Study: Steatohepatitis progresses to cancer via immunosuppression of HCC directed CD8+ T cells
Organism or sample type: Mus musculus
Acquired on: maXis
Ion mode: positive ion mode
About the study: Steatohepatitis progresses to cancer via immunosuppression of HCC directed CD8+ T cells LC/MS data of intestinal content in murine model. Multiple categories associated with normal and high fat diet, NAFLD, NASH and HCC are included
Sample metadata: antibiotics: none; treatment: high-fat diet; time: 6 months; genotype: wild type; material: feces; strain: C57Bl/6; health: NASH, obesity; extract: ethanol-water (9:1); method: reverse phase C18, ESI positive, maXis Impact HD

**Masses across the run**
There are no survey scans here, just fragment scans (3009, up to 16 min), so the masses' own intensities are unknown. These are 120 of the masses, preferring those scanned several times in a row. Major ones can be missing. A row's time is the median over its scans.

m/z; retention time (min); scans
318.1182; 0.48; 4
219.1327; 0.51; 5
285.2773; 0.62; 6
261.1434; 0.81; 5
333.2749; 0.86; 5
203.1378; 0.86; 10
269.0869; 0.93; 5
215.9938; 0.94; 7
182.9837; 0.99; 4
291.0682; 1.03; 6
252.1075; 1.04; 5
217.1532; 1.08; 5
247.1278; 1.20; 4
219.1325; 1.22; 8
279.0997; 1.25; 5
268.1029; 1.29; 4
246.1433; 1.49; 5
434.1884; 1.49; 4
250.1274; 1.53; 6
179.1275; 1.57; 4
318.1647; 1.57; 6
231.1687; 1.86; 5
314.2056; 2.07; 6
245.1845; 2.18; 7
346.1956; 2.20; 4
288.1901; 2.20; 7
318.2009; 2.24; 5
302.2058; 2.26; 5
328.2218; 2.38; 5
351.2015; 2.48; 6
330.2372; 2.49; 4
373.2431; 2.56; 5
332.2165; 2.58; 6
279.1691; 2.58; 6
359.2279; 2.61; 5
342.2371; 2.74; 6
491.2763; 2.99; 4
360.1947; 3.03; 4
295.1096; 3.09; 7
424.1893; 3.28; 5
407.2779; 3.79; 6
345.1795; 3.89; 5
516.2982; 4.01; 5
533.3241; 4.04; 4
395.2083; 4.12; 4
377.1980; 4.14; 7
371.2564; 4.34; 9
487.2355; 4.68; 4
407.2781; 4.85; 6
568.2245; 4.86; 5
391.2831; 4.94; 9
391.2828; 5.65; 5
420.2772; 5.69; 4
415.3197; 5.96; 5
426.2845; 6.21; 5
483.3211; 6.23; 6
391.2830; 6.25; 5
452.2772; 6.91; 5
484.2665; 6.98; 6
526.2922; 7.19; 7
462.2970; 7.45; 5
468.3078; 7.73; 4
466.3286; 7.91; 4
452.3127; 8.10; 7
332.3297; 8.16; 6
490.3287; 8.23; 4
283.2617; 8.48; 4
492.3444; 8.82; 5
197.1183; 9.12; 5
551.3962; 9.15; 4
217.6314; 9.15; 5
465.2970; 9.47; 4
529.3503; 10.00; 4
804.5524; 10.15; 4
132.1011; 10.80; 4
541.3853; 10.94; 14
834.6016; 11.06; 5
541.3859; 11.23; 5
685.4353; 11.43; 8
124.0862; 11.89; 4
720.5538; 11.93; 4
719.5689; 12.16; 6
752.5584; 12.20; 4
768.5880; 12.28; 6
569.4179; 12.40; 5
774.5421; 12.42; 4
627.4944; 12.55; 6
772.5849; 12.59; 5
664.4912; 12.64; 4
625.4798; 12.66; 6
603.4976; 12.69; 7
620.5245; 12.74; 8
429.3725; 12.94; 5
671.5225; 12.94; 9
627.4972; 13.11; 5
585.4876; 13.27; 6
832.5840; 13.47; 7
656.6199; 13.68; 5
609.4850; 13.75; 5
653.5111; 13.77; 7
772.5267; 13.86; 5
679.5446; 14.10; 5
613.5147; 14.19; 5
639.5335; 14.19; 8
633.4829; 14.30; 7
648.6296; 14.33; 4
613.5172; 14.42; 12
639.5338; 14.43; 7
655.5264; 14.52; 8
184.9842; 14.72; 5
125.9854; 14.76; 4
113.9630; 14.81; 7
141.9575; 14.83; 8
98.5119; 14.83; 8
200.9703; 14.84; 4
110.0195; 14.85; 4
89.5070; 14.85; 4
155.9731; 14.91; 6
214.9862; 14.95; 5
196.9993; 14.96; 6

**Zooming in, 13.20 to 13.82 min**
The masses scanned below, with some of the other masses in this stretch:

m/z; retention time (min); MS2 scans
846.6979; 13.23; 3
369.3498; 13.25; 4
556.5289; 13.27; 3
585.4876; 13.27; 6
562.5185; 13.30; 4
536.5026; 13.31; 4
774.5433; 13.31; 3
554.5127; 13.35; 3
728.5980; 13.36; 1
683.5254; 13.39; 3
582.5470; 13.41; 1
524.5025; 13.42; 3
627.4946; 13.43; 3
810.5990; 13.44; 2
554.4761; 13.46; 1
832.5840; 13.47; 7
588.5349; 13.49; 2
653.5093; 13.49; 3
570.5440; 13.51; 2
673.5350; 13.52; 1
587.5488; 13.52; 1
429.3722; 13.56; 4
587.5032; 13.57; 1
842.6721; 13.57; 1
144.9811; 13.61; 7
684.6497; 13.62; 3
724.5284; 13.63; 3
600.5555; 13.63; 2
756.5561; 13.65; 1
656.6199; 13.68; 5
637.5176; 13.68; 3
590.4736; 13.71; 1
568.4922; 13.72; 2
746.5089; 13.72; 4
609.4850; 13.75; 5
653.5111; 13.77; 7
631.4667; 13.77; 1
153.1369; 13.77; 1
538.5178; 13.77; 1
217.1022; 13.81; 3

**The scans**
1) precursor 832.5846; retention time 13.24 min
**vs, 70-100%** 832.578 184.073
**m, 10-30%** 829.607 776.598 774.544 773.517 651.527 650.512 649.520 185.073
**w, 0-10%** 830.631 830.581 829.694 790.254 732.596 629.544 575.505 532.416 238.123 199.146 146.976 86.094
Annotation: Ion C48H83NO8P+, likely [M+H]+ of C48H82NO8P; structure open. Likely class: Glycerophospholipids.
Peak assignments:
- m/z 184.073 C5H15NO4P+
- m/z 199.146 C15H19+
- m/z 629.544 C41H73O4+
- m/z 774.544 C45H77NO7P+ (loss of C3H6O)
- m/z 832.578 C48H83NO8P+ (precursor)

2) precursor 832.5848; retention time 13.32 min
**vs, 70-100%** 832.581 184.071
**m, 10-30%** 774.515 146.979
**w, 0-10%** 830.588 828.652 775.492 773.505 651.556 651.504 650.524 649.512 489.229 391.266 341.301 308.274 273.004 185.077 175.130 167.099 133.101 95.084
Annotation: Tentative composition C46H84NNaO8P+. Likely class: Glycerophospholipids.
Peak assignments:
- m/z 773.505 C43H75NaO8P+ (loss of C3H9N)
- m/z 774.515 C43H76NaO8P+•
- m/z 832.581 C46H84NNaO8P+ (precursor)

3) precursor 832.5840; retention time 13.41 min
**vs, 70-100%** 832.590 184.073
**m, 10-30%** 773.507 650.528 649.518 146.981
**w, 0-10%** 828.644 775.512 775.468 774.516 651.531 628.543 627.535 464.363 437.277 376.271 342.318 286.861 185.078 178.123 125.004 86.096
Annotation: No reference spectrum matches. No confident formula. Precursor loses C3H9N to 773.507. Low-mass fragments fit 86.096 C5H12N+.

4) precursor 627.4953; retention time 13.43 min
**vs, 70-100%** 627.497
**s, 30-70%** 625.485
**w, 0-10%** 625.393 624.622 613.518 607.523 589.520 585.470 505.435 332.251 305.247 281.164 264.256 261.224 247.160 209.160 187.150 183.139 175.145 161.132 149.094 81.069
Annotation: Tentative composition C40H67O5+. This scan alone may not settle the call.

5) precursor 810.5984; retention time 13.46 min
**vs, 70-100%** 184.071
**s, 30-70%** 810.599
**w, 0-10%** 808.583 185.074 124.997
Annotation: [M+H]+ of PC 38:4, C46H84NO8P (rule-based lipid annotation).
Peak assignments:
- m/z 184.071 C5H15NO4P+
- m/z 810.599 C46H85NO8P+ (precursor)

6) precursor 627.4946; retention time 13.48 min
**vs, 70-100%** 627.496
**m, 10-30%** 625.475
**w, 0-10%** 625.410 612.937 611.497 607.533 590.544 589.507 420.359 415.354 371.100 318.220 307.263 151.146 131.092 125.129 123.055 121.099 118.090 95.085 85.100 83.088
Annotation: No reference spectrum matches. No confident formula. Low-mass fragments fit 95.085 C7H11+, 85.100 C6H13+.

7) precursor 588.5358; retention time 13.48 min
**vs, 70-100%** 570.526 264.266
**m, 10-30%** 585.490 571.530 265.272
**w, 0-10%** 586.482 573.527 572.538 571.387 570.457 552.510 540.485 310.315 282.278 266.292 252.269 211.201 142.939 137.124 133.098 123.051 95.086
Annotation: The ion is C38H70NO3+. This scan alone may not settle the call.

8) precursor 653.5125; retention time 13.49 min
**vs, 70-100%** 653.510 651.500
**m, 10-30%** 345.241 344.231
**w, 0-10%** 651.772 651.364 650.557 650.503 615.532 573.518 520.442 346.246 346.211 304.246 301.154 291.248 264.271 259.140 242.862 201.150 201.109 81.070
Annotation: Tentative composition C40H70NaO5+. Another ion of the same compound would help confirm this.

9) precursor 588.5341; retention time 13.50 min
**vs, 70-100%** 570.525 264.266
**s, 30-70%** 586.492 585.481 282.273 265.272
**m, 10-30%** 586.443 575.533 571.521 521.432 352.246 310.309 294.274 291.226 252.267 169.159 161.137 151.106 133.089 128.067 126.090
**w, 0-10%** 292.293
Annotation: Ion C38H70NO3+, likely [M+H]+ of C38H69NO3; structure open.

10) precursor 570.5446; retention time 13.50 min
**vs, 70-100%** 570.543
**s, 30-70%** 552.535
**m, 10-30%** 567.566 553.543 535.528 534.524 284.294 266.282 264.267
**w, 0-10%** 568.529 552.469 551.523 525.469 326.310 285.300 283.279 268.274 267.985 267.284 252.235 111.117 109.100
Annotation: Ion C35H72NO4+, likely [M+H]+ of C35H71NO4; structure open.
Peak assignments:
- m/z 109.100 C8H13+
- m/z 111.117 C8H15+
- m/z 264.267 C18H34N+
- m/z 266.282 C18H36N+
- m/z 284.294 C18H38NO+
- m/z 534.524 C35H68NO2+ (loss of 2 H2O)
- m/z 552.535 C35H70NO3+ (loss of H2O)
- m/z 570.543 C35H72NO4+ (precursor)

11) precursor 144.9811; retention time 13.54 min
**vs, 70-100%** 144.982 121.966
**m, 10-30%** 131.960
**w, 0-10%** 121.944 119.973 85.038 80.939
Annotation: Reads as inorganic or metal-containing ion.

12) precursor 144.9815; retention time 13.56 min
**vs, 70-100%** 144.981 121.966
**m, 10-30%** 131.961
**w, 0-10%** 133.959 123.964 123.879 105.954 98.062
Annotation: Reads as inorganic or metal-containing ion.

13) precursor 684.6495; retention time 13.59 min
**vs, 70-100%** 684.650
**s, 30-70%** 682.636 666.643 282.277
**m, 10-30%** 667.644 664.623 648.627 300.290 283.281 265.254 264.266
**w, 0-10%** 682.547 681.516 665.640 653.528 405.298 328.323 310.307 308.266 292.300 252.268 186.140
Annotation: Tentative composition C42H86NO5+. This scan alone may not settle the call.

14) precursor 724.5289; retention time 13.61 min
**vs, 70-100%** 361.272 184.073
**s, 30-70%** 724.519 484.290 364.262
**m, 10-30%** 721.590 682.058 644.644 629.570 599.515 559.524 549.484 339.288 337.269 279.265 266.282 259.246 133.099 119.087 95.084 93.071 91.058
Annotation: Ion C41H75NO7P+, likely [M+H]+ of C41H74NO7P; structure open.
Peak assignments:
- m/z 95.084 C7H11+
- m/z 184.073 C5H15NO4P+
- m/z 266.282 C18H36N+
- m/z 279.265 C19H35O+
- m/z 339.288 C21H39O3+
- m/z 361.272 C23H37O3+
- m/z 484.290 C26H45O6P+•
- m/z 549.484 C35H65O4+
- m/z 599.515 C36H72O4P+
- m/z 629.570 C41H75NO3+•
- m/z 724.519 C41H75NO7P+ (precursor)

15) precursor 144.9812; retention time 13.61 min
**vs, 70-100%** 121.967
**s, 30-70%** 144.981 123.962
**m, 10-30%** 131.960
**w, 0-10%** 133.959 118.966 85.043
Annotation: Reads as inorganic or metal-containing ion.

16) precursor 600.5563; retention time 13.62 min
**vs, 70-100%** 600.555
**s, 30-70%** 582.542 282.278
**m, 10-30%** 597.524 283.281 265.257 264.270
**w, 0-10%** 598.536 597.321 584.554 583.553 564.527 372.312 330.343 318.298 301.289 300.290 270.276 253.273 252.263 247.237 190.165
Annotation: A weak lead: Cer 36:0;O4, C36H73NO5, [M+H]+. This scan alone may not settle the call.
Peak assignments:
- m/z 270.276 C17H36NO+
- m/z 282.278 C18H36NO+
- m/z 300.290 C18H38NO2+
- m/z 301.289 C22H37+
- m/z 318.298 C18H40NO3+
- m/z 582.542 C36H72NO4+ (loss of H2O)
- m/z 600.555 C36H74NO5+ (precursor)

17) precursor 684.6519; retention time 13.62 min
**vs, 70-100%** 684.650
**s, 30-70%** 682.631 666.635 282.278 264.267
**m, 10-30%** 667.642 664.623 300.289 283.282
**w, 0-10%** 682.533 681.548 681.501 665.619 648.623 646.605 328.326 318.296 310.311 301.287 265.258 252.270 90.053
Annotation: A weak lead: Cer 42:0;O4, C42H85NO5, [M+H]+.
Peak assignments:
- m/z 264.267 C18H34N+
- m/z 282.278 C18H36NO+
- m/z 300.289 C18H38NO2+
- m/z 301.287 C22H37+
- m/z 648.623 C42H82NO3+ (loss of 2 H2O)
- m/z 666.635 C42H84NO4+ (loss of H2O)
- m/z 684.650 C42H86NO5+ (precursor)

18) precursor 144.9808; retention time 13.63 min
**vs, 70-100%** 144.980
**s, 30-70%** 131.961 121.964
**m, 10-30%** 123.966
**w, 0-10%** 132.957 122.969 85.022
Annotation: Reads as inorganic or metal-containing ion.

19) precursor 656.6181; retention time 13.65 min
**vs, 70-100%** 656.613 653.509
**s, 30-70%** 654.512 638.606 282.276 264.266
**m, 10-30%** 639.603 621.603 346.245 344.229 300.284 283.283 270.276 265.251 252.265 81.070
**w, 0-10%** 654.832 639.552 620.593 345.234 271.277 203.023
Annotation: The ion is C40H82NO5+.

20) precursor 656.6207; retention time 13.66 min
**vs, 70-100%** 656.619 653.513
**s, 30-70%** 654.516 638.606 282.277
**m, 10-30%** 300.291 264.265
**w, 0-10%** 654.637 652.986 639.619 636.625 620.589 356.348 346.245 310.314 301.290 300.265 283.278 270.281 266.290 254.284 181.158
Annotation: Tentative composition C40H82NO5+. This scan alone may not settle the call.

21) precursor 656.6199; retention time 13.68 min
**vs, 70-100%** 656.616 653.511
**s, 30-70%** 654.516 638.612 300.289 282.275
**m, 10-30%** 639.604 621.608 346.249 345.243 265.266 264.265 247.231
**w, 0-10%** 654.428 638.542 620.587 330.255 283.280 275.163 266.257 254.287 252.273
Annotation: Tentative composition C40H82NO5+.

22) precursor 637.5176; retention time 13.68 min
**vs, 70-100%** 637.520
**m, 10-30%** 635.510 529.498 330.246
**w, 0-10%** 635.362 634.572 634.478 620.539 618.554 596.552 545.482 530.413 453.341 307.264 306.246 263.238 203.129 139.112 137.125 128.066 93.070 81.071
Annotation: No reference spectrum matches. No confident formula. Low-mass fragments fit 93.070 C7H9+, 81.071 C6H9+.

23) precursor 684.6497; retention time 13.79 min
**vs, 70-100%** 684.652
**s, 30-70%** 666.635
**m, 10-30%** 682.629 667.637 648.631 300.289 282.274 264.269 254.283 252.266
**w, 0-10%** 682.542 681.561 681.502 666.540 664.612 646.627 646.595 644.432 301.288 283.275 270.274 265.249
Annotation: Ion C42H86NO5+, likely [M+H]+ of C42H85NO5; structure open.

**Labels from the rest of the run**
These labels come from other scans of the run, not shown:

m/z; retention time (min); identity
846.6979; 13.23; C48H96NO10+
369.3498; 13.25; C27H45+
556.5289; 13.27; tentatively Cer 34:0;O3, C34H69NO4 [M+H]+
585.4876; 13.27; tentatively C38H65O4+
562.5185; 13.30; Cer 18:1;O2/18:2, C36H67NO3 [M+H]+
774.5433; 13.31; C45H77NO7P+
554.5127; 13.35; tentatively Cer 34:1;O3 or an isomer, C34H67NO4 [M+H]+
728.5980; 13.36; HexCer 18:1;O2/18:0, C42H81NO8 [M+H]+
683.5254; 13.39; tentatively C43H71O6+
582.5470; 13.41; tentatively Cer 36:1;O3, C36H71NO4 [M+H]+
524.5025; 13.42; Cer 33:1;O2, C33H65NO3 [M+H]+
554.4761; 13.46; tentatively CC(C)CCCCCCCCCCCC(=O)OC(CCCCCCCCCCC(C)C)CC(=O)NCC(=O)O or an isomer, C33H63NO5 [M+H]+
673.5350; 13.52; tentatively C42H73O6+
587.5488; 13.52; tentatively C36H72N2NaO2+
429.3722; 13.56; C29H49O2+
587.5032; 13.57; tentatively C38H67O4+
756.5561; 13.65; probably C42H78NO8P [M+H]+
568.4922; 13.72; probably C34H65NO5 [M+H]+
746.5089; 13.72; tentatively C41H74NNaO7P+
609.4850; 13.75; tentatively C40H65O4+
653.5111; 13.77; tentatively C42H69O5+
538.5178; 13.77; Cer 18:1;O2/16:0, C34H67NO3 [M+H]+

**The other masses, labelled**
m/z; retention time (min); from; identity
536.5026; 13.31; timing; probably [M+H-H2O]+ of the molecule that gives 554.5127 (tentatively Cer 34:1;O3 or an isomer)
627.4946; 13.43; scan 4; tentatively C40H67O5+
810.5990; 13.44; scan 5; PC 38:4, C46H84NO8P [M+H]+
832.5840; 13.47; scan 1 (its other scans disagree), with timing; probably C48H82NO8P [M+H]+, though it may just be [M+Na]+ of the molecule that gives 810.5990 (PC 38:4)
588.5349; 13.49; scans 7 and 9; probably C38H69NO3 [M+H]+
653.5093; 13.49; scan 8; tentatively C40H70NaO5+
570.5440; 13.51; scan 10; probably C35H71NO4 [M+H]+
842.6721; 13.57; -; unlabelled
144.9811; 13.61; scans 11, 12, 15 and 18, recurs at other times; probably an inorganic or metal-containing ion (perhaps background, or a peak's tail)
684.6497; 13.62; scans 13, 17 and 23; tentatively Cer 42:0;O4, C42H85NO5 [M+H]+
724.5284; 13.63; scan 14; probably C41H74NO7P [M+H]+
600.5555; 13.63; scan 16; tentatively Cer 36:0;O4, C36H73NO5 [M+H]+
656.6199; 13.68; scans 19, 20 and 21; probably C40H82NO5+
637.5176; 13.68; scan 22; unlabelled
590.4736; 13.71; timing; probably [M+Na]+ of the molecule that gives 568.4922 (C34H65NO5)
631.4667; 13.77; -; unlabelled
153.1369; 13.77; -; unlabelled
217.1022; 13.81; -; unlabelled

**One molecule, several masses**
- At 13.35 min, 2 masses probably come from one molecule, tentatively Cer 34:1;O3 or an isomer (C34H67NO4): 554.5127 [M+H]+ and 536.5026 [M+H-H2O]+.
- At 13.72 min, 2 masses probably come from one molecule, C34H65NO5: 568.4922 [M+H]+ and 590.4736 [M+Na]+.